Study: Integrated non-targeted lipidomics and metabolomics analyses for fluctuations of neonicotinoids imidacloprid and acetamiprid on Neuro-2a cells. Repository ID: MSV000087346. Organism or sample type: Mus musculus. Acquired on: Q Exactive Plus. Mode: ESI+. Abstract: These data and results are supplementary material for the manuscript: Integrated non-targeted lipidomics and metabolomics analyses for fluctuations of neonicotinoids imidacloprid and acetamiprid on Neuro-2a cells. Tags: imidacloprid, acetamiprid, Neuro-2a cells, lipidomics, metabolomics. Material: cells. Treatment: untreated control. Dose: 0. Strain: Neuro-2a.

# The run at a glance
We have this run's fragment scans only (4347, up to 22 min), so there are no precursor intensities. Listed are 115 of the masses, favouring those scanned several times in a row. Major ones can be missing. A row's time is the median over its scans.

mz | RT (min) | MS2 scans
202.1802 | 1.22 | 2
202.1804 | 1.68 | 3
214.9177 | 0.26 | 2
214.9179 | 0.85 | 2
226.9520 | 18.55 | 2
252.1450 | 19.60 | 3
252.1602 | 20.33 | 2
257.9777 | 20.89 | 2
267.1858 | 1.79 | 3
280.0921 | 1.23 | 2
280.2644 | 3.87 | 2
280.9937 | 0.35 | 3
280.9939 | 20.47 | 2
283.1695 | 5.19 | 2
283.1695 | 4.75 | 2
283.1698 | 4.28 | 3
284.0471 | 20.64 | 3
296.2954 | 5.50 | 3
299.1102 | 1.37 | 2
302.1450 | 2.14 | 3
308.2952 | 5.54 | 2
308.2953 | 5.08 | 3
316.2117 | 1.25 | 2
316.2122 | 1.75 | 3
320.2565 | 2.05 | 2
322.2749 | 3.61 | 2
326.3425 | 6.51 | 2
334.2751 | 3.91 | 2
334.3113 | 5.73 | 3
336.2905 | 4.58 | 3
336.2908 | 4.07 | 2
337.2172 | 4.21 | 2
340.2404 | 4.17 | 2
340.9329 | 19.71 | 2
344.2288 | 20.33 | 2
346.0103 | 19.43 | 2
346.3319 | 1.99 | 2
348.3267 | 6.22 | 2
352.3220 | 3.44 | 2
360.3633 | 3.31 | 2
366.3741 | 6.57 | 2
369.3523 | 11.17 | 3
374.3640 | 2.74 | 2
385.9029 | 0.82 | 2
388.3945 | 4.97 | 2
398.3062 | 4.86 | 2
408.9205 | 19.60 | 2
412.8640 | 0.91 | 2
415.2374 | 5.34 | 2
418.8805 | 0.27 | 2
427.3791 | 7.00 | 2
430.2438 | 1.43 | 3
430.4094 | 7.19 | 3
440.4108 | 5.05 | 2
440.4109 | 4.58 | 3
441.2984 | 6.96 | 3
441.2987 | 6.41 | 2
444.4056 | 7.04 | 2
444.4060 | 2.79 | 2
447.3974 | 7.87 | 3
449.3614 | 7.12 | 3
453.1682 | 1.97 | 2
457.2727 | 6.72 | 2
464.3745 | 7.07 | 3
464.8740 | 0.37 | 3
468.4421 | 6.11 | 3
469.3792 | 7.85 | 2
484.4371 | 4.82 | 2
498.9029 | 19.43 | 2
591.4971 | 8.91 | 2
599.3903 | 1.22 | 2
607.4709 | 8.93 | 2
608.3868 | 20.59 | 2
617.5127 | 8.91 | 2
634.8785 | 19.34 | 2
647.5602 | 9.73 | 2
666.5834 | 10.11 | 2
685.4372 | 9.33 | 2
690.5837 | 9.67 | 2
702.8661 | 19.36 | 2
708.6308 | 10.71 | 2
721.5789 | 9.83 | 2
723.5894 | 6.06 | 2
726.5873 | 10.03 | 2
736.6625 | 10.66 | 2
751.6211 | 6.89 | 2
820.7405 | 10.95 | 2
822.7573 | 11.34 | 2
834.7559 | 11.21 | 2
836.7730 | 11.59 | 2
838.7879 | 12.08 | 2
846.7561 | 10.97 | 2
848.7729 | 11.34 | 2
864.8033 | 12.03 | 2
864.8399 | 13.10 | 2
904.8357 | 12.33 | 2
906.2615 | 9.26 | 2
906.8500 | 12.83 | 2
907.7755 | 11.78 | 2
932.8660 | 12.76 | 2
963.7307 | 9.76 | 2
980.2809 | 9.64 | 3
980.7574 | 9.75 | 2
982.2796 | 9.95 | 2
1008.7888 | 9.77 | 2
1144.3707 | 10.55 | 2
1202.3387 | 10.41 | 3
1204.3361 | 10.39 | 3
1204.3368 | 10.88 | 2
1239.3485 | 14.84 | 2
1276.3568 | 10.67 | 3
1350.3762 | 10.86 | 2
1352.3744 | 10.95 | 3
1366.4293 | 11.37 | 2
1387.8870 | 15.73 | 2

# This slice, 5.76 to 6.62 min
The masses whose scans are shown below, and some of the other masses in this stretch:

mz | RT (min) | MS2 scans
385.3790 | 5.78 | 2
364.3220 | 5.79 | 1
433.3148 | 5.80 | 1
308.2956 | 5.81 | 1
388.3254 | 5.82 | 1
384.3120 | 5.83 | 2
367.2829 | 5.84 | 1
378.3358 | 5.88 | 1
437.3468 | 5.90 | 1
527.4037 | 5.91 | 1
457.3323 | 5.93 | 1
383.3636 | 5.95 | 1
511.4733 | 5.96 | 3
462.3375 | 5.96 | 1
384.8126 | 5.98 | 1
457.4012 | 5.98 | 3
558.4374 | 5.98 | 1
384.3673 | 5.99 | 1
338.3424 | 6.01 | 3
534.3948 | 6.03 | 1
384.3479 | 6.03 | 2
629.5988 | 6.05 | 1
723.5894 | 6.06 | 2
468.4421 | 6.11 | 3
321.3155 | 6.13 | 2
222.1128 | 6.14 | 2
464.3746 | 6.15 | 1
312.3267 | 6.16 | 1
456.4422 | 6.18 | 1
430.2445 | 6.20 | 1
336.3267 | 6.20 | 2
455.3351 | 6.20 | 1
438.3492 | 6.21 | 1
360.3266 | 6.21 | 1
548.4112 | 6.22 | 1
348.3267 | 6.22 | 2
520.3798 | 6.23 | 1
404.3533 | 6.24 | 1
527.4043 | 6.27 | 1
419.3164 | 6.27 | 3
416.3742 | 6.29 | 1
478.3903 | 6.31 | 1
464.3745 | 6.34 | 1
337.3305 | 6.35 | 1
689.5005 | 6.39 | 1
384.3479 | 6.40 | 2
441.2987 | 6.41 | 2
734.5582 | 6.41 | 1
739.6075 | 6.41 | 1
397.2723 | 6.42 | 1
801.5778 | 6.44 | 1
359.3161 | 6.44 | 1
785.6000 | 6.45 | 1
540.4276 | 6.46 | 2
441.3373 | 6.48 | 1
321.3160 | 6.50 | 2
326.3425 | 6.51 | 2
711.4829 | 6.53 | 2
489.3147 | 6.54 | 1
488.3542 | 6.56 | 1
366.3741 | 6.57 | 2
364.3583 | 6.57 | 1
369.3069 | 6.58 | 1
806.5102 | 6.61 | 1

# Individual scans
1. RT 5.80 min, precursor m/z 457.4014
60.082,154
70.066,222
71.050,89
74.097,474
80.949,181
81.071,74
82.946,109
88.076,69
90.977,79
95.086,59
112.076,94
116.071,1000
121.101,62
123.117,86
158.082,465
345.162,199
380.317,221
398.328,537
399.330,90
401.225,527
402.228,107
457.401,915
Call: Neutral losses: C3H9N to 398.328. Small ions: 121.101 C9H13+, 116.071 C5H10NO2+, 112.076 C6H10NO+, 95.086 C7H11+, 88.076 C4H10NO+, 81.071 C6H9+, 74.097 C4H12N+, 71.050 C4H7O+, 70.066 C4H8N+, 60.082 C3H10N+.

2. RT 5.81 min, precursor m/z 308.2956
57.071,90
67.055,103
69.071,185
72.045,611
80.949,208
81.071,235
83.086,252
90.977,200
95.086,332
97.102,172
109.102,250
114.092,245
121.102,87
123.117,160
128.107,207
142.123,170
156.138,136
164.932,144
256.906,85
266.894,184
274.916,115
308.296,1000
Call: Tentatively the lipid FA 18:2 amide of dimethylamine (C20H37NO, [M+H]+). (p = 0.55).
Fragment ions:
- 57.071 C4H9+
- 67.055 C5H7+
- 69.071 C5H9+
- 72.045 C3H6NO+
- 81.071 C6H9+
- 83.086 C6H11+
- 95.086 C7H11+
- 97.102 C7H13+
- 109.102 C8H13+ (C12H25NO lost)
- 114.092 C6H12NO+ (C14H26 lost)
- 121.102 C9H13+ (C11H25NO lost)
- 128.107 C7H14NO+ (C13H24 lost)
- 142.123 C8H16NO+ (C12H22 lost)
- 156.138 C9H18NO+ (C11H20 lost)
- 308.296 C20H38NO+ (precursor)

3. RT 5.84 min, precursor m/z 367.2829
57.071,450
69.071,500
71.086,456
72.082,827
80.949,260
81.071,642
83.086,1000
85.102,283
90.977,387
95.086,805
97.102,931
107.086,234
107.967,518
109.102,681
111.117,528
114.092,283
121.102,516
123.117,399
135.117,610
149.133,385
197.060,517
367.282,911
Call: Small ions: 149.133 C11H17+, 135.117 C10H15+, 121.102 C9H13+, 114.092 C6H12NO+, 111.117 C8H15+, 109.102 C8H13+, 107.086 C8H11+, 97.102 C7H13+, 95.086 C7H11+, 85.102 C6H13+, 83.086 C6H11+, 81.071 C6H9+, 72.082 C4H10N+, 71.086 C5H11+, 69.071 C5H9+, 57.071 C4H9+.

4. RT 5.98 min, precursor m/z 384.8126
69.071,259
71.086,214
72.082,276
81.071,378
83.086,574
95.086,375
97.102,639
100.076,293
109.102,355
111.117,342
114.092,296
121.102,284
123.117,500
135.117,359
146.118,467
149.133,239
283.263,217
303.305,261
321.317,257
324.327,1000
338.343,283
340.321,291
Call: Small ions: 149.133 C11H17+, 135.117 C10H15+, 121.102 C9H13+, 114.092 C6H12NO+, 111.117 C8H15+, 109.102 C8H13+, 100.076 C5H10NO+, 97.102 C7H13+, 95.086 C7H11+, 83.086 C6H11+, 81.071 C6H9+, 72.082 C4H10N+, 71.086 C5H11+, 69.071 C5H9+.

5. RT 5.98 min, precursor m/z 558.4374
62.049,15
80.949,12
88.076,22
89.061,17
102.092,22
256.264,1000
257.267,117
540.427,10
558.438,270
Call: Formula C31H59NO7 ([M+H]+), rings plus double bonds: 3. No structure assigned.
Fragment ions:
- 256.264 C16H34NO+
- 558.438 C31H60NO7+ (precursor)

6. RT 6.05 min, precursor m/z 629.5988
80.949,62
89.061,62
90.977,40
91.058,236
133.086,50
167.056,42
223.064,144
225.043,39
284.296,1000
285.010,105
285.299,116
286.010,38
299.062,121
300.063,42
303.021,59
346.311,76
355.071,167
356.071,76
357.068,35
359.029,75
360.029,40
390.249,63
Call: Small ions: 89.061 C4H9O2+. Tentative formulas, best first: C41H77N2O2+, score 0.20.

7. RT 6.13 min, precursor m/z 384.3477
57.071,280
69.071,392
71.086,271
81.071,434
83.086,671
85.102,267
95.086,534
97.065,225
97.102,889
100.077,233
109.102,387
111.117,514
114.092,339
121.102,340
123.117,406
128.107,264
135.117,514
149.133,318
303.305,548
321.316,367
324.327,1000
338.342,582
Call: Likely formula C23H45NO3 ([M+H]+, ion C23H46NO3+). (p = 0.94).
Ranked candidates for C23H45NO3 [M+H]+:
- 23-amino-23-oxotricosanoic acid, NC(=O)CCCCCCCCCCCCCCCCCCCCCC(=O)O, p=0.14
- something else, p=0.86
Fragment ions:
- 57.071 C4H9+
- 69.071 C5H9+
- 71.086 C5H11+
- 81.071 C6H9+
- 83.086 C6H11+
- 85.102 C6H13+
- 95.086 C7H11+
- 97.065 C6H9O+
- 97.102 C7H13+
- 100.077 C5H10NO+
- 109.102 C8H13+
- 111.117 C8H15+
- 114.092 C6H12NO+
- 121.102 C9H13+
- 128.107 C7H14NO+
- 135.117 C10H15+
- 149.133 C11H17+
- 303.305 C22H39+
- 321.316 C22H41O+ (CH5NO2 lost)
- 324.327 C21H42NO+ (C2H4O2 lost)
- 338.342 C22H44NO+ (CH2O2 lost)

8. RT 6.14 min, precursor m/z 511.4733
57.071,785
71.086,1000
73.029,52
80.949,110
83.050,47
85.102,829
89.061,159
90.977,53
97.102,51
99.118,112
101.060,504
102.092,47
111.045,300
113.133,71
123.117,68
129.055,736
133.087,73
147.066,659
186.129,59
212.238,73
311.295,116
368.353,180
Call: Composition C32H63O4+; not identified further. (p = 0.98).
Fragment ions:
- 57.071 C4H9+
- 71.086 C5H11+
- 73.029 C3H5O2+
- 83.050 C5H7O+
- 85.102 C6H13+
- 97.102 C7H13+
- 99.118 C7H15+
- 101.060 C5H9O2+
- 111.045 C6H7O2+
- 113.133 C8H17+
- 129.055 C6H9O3+
- 147.066 C6H11O4+
- 311.295 C20H39O2+

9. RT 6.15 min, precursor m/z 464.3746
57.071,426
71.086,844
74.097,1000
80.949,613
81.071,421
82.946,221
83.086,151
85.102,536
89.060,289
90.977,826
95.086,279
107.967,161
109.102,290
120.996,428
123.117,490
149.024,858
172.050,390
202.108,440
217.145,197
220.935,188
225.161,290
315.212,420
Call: Composition C28H50NO4+; not identified further. (p = 0.92).
Fragment ions:
- 57.071 C4H9+
- 71.086 C5H11+
- 74.097 C4H12N+
- 81.071 C6H9+
- 83.086 C6H11+
- 85.102 C6H13+
- 95.086 C7H11+
- 109.102 C8H13+
- 149.024 C8H5O3+
- 202.108 C9H16NO4+
- 217.145 C11H21O4+

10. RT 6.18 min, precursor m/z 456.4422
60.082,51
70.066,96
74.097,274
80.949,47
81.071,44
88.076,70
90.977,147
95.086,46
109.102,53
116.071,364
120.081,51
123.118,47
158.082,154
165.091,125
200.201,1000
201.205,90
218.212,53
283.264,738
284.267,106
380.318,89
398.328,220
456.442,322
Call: Composition C28H58NO3+; not identified further. (p = 0.95).
Fragment ions:
- 81.071 C6H9+
- 95.086 C7H11+
- 109.102 C8H13+
- 200.201 C12H26NO+
- 218.212 C12H28NO2+
- 283.264 C18H35O2+ (C10H23NO lost)
- 456.442 C28H58NO3+ (precursor)

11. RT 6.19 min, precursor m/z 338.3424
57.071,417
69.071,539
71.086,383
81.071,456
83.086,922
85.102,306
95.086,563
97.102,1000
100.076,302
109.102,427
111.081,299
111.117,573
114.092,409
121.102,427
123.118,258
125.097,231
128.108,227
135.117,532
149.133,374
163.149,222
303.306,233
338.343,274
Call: Composition C22H44NO+; not identified further. (p = 0.99). Class: Fatty Acyls.
Fragment ions:
- 57.071 C4H9+
- 69.071 C5H9+
- 71.086 C5H11+
- 81.071 C6H9+
- 83.086 C6H11+
- 85.102 C6H13+
- 95.086 C7H11+
- 97.102 C7H13+
- 100.076 C5H10NO+
- 109.102 C8H13+
- 111.081 C7H11O+
- 111.117 C8H15+
- 114.092 C6H12NO+
- 121.102 C9H13+
- 125.097 C8H13O+
- 128.108 C7H14NO+
- 135.117 C10H15+
- 149.133 C11H17+
- 163.149 C12H19+
- 303.306 C22H39+ (H2O + NH3 lost)
- 338.343 C22H44NO+ (precursor)

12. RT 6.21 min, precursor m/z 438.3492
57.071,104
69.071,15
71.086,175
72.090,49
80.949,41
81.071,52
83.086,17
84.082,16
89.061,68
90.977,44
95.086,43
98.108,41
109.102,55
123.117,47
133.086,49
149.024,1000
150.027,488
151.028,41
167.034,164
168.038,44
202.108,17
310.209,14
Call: Small ions: 109.102 C8H13+, 89.061 C4H9O2+, 81.071 C6H9+, 71.086 C5H11+, 57.071 C4H9+.

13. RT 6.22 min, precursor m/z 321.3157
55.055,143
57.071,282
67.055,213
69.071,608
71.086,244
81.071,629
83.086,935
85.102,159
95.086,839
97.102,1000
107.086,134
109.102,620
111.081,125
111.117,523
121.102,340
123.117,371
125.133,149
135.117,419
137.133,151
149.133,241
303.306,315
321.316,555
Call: Composition C22H41O+; not identified further. (p = 1.00).
Fragment ions:
- 55.055 C4H7+
- 57.071 C4H9+
- 67.055 C5H7+
- 69.071 C5H9+
- 71.086 C5H11+
- 81.071 C6H9+
- 83.086 C6H11+
- 85.102 C6H13+
- 95.086 C7H11+
- 97.102 C7H13+
- 107.086 C8H11+
- 109.102 C8H13+
- 111.081 C7H11O+
- 111.117 C8H15+
- 121.102 C9H13+
- 125.133 C9H17+ (C13H24O lost)
- 135.117 C10H15+ (C12H26O lost)
- 137.133 C10H17+ (C12H24O lost)
- 149.133 C11H17+ (C11H24O lost)
- 303.306 C22H39+ (H2O lost)
- 321.316 C22H41O+ (precursor)

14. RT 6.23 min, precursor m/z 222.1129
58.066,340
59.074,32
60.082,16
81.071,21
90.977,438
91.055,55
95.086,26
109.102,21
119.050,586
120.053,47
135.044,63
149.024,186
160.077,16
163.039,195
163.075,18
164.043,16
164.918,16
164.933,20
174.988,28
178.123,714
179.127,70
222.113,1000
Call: Composition C12H16NO3+; not identified further. (p = 1.00).
Ranked candidates for C12H16NO3 [M]+:
- C[N+](C)(C)CC(=O)c1ccc(C(=O)O)cc1 (in silico), p=0.09
- C[N+](C)(C)C(C(=O)O)C(=O)c1ccccc1 (in silico), p=0.07
- something else, p=0.84
Fragment ions:
- 58.066 C3H8N+ (C9H8O3 lost)
- 91.055 C7H7+ (C5H9NO3 lost)
- 119.050 C8H7O+ (C4H9NO2 lost)
- 135.044 C8H7O2+ (C4H9NO lost)
- 149.024 C8H5O3+ (C4H11N lost)
- 163.039 C9H7O3+ (C3H9N lost)
- 178.123 C11H16NO+ (CO2 lost)
- 222.113 C12H16NO3+ (precursor)

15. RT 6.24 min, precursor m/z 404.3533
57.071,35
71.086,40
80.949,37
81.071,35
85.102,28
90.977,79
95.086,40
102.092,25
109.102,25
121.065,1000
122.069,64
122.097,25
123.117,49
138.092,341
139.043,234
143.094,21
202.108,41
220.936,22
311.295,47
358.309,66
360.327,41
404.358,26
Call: C26H45NO2, [M+H]+: C18 0 N-Acyl Tyramine or an isomer (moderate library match). CCCCCCCCCCCCCCCCCC(=O)NCCc1ccc(O)cc1 Chain isomers are possible.
Fragment ions:
- 57.071 C4H9+
- 71.086 C5H11+
- 81.071 C6H9+
- 85.102 C6H13+
- 95.086 C7H11+
- 109.102 C8H13+
- 121.065 C8H9O+
- 138.092 C8H12NO+
- 404.358 C26H46NO2+ (precursor)

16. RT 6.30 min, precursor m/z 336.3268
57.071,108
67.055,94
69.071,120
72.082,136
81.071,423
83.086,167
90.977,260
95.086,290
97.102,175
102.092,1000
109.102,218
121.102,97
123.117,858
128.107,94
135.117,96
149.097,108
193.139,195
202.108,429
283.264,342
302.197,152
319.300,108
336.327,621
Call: Composition C22H42NO+; not identified further. (p = 0.95).
Fragment ions:
- 57.071 C4H9+
- 67.055 C5H7+
- 69.071 C5H9+
- 72.082 C4H10N+
- 81.071 C6H9+
- 83.086 C6H11+
- 95.086 C7H11+
- 97.102 C7H13+
- 102.092 C5H12NO+
- 109.102 C8H13+
- 121.102 C9H13+
- 128.107 C7H14NO+
- 135.117 C10H15+
- 149.097 C10H13O+
- 319.300 C22H39O+ (NH3 lost)
- 336.327 C22H42NO+ (precursor)

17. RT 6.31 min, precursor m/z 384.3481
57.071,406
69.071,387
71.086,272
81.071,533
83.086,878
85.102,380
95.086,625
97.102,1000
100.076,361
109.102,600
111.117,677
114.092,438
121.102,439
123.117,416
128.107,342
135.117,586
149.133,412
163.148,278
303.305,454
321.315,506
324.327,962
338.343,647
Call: Likely formula C23H45NO3 ([M+H]+, ion C23H46NO3+). (p = 0.96).
Fragment ions:
- 57.071 C4H9+
- 69.071 C5H9+
- 71.086 C5H11+
- 81.071 C6H9+
- 83.086 C6H11+
- 85.102 C6H13+
- 95.086 C7H11+
- 97.102 C7H13+
- 100.076 C5H10NO+
- 109.102 C8H13+
- 111.117 C8H15+
- 114.092 C6H12NO+
- 121.102 C9H13+
- 128.107 C7H14NO+
- 135.117 C10H15+
- 149.133 C11H17+
- 163.148 C12H19+
- 303.305 C22H39+
- 321.315 C22H41O+ (CH5NO2 lost)
- 324.327 C21H42NO+ (C2H4O2 lost)
- 338.343 C22H44NO+ (CH2O2 lost)

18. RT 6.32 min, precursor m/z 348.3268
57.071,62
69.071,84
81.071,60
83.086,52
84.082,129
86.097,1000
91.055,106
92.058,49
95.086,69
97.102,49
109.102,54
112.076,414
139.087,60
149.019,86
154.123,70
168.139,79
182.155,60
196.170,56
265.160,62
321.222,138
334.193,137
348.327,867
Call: Composition C23H42NO+; not identified further. (p = 0.93).
Fragment ions:
- 57.071 C4H9+
- 69.071 C5H9+
- 81.071 C6H9+
- 83.086 C6H11+
- 84.082 C5H10N+
- 86.097 C5H12N+
- 91.055 C7H7+
- 95.086 C7H11+
- 97.102 C7H13+
- 109.102 C8H13+
- 112.076 C6H10NO+
- 154.123 C9H16NO+ (C14H26 lost)
- 168.139 C10H18NO+ (C13H24 lost)
- 182.155 C11H20NO+ (C12H22 lost)
- 196.170 C12H22NO+ (C11H20 lost)
- 348.327 C23H42NO+ (precursor)

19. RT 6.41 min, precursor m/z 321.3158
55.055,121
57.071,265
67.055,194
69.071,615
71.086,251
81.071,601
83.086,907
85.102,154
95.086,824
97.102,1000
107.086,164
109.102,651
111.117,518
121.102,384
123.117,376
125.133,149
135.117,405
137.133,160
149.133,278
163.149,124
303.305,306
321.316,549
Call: Composition C22H41O+; not identified further. (p = 1.00). Class: Fatty Acyls.
Fragment ions:
- 55.055 C4H7+
- 57.071 C4H9+
- 67.055 C5H7+
- 69.071 C5H9+
- 71.086 C5H11+
- 81.071 C6H9+
- 83.086 C6H11+
- 85.102 C6H13+
- 95.086 C7H11+
- 97.102 C7H13+
- 107.086 C8H11+
- 109.102 C8H13+
- 111.117 C8H15+
- 121.102 C9H13+
- 125.133 C9H17+ (C13H24O lost)
- 135.117 C10H15+ (C12H26O lost)
- 137.133 C10H17+ (C12H24O lost)
- 149.133 C11H17+ (C11H24O lost)
- 163.149 C12H19+ (C10H22O lost)
- 303.305 C22H39+ (H2O lost)
- 321.316 C22H41O+ (precursor)

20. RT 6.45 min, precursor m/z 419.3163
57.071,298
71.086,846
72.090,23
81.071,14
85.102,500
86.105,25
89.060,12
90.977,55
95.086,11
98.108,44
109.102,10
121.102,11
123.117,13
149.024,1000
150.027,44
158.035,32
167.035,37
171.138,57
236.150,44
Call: Formula only (level 4): ion C26H43O4+; adduct uncertain.
Fragment ions:
- 57.071 C4H9+
- 71.086 C5H11+
- 85.102 C6H13+
- 149.024 C8H5O3+
- 171.138 C10H19O2+

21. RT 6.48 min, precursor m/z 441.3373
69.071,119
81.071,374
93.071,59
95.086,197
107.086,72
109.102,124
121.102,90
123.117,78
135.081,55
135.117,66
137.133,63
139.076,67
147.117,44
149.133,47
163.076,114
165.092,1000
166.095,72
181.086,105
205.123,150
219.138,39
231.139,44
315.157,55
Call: Likely formula C29H44O3 ([M+H]+, ion C29H45O3+). (p = 0.80). Class: Prenol lipids.
Ranked candidates for C29H44O3 [M+H]+:
- Vatiquinone, CC(C)=CCCC(C)=CCCC(C)=CCCC(C)(O)CCC1=C(C)C(=O)C(C)=C(C)C1=O, p=0.41
- 13'-hydroxy-alpha-tocotrienol, CC(=CCCC(C)=CCCC(C)=CCCC1(C)CCc2c(C)c(O)c(C)c(C)c2O1)CO, p=0.13
- CC(C)=CCCC(C)=CCCC(C)=CCCC1(C)CCc2c(CO)c(O)c(C)c(C)c2O1, p=0.06
- something else, p=0.40
Fragment ions:
- 69.071 C5H9+
- 81.071 C6H9+
- 93.071 C7H9+
- 95.086 C7H11+
- 107.086 C8H11+
- 109.102 C8H13+
- 121.102 C9H13+
- 135.081 C9H11O+
- 135.117 C10H15+
- 137.133 C10H17+
- 139.076 C8H11O2+
- 147.117 C11H15+
- 149.133 C11H17+
- 163.076 C10H11O2+
- 165.092 C10H13O2+
- 181.086 C10H13O3+
- 205.123 C13H17O2+
- 231.139 C15H19O2+

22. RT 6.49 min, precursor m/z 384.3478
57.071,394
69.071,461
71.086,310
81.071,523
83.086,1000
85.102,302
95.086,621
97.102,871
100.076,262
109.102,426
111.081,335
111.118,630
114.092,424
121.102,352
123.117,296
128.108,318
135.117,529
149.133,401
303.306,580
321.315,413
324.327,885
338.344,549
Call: Likely formula C23H45NO3 ([M+H]+, ion C23H46NO3+). (p = 0.96).
Fragment ions:
- 57.071 C4H9+
- 69.071 C5H9+
- 71.086 C5H11+
- 81.071 C6H9+
- 83.086 C6H11+
- 85.102 C6H13+
- 95.086 C7H11+
- 97.102 C7H13+
- 100.076 C5H10NO+
- 109.102 C8H13+
- 111.081 C7H11O+
- 111.118 C8H15+
- 114.092 C6H12NO+
- 121.102 C9H13+
- 128.108 C7H14NO+
- 135.117 C10H15+
- 149.133 C11H17+
- 303.306 C22H39+
- 321.315 C22H41O+ (CH5NO2 lost)
- 324.327 C21H42NO+ (C2H4O2 lost)
- 338.344 C22H44NO+ (CH2O2 lost)

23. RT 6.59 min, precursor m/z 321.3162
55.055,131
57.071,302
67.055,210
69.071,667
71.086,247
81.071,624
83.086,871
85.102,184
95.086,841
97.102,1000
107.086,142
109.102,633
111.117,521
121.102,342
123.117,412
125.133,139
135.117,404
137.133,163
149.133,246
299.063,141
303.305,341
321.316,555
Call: Composition C22H41O+; not identified further. (p = 1.00). Class: Fatty Acyls.
Fragment ions:
- 55.055 C4H7+
- 57.071 C4H9+
- 67.055 C5H7+
- 69.071 C5H9+
- 71.086 C5H11+
- 81.071 C6H9+
- 83.086 C6H11+
- 85.102 C6H13+
- 95.086 C7H11+
- 97.102 C7H13+
- 107.086 C8H11+
- 109.102 C8H13+
- 111.117 C8H15+
- 121.102 C9H13+
- 125.133 C9H17+ (C13H24O lost)
- 135.117 C10H15+ (C12H26O lost)
- 137.133 C10H17+ (C12H24O lost)
- 149.133 C11H17+ (C11H24O lost)
- 303.305 C22H39+ (H2O lost)
- 321.316 C22H41O+ (precursor)

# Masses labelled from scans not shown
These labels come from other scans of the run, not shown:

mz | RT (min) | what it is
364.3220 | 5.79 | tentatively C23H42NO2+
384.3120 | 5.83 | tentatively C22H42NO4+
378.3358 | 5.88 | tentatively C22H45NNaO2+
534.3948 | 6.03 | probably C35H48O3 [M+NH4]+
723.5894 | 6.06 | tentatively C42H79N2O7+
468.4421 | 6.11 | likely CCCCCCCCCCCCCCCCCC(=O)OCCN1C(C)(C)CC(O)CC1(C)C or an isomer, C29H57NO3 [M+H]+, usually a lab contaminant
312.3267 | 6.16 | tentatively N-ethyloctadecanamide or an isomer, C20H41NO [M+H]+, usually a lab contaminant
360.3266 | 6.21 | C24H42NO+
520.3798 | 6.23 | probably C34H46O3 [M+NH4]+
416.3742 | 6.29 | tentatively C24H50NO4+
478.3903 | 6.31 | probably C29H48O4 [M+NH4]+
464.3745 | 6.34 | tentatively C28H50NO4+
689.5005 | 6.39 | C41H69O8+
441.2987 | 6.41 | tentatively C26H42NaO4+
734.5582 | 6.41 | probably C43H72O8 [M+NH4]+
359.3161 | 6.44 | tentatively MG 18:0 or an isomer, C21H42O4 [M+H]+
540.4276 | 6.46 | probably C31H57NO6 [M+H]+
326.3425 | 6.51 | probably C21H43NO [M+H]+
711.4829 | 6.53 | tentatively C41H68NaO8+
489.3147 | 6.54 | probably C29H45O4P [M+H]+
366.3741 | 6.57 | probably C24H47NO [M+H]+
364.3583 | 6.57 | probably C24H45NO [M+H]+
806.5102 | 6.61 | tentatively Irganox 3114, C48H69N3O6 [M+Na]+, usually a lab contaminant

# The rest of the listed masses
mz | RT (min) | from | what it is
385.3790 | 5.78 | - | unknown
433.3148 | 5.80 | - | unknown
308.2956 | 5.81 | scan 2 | tentatively FA 18:2 amide of dimethylamine, C20H37NO [M+H]+
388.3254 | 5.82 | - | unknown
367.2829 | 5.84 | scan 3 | unknown
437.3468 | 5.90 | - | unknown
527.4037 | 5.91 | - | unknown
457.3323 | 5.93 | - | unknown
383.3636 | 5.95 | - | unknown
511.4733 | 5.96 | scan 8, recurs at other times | C32H63O4+ (perhaps background, or a peak's tail)
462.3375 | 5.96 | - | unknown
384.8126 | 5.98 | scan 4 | unknown
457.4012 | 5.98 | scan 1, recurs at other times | unknown (perhaps background, or a peak's tail)
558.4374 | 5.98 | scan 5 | probably C31H59NO7 [M+H]+
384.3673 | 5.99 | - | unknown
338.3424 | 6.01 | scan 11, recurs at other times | C22H44NO+ (perhaps background, or a peak's tail)
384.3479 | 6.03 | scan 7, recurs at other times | probably C23H45NO3 [M+H]+ (perhaps background, or a peak's tail)
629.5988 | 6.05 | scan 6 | unknown
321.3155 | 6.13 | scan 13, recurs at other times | C22H41O+ (perhaps background, or a peak's tail)
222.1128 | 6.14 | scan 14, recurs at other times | C12H16NO3+ (perhaps background, or a peak's tail)
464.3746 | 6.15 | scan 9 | C28H50NO4+
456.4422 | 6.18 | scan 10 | C28H58NO3+
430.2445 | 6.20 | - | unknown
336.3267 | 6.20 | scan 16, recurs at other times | C22H42NO+ (perhaps background, or a peak's tail)
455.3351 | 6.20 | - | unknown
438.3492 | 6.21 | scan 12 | unknown
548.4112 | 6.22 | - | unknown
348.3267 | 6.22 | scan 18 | C23H42NO+
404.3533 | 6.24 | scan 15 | tentatively C18 0 N-Acyl Tyramine or an isomer, C26H45NO2 [M+H]+
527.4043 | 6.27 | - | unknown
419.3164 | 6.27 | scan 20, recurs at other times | C26H43O4+ (perhaps background, or a peak's tail)
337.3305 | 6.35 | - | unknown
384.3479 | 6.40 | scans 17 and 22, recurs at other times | probably C23H45NO3 [M+H]+ (perhaps background, or a peak's tail)
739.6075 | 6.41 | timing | probably [2M+Na]+ of the molecule that gives 359.3161 (tentatively MG 18:0 or an isomer)
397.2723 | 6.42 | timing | probably [M+K]+ of the molecule that gives 359.3161 (tentatively MG 18:0 or an isomer)
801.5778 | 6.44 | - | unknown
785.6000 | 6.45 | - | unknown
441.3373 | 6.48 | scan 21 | probably C29H44O3 [M+H]+
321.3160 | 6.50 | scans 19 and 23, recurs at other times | C22H41O+ (perhaps background, or a peak's tail)
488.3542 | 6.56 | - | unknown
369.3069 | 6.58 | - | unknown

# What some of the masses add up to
- At 6.44 min, 3 masses probably come from one molecule, tentatively MG 18:0 or an isomer (C21H42O4): 359.3161 [M+H]+, 397.2723 [M+K]+ and 739.6075 [2M+Na]+.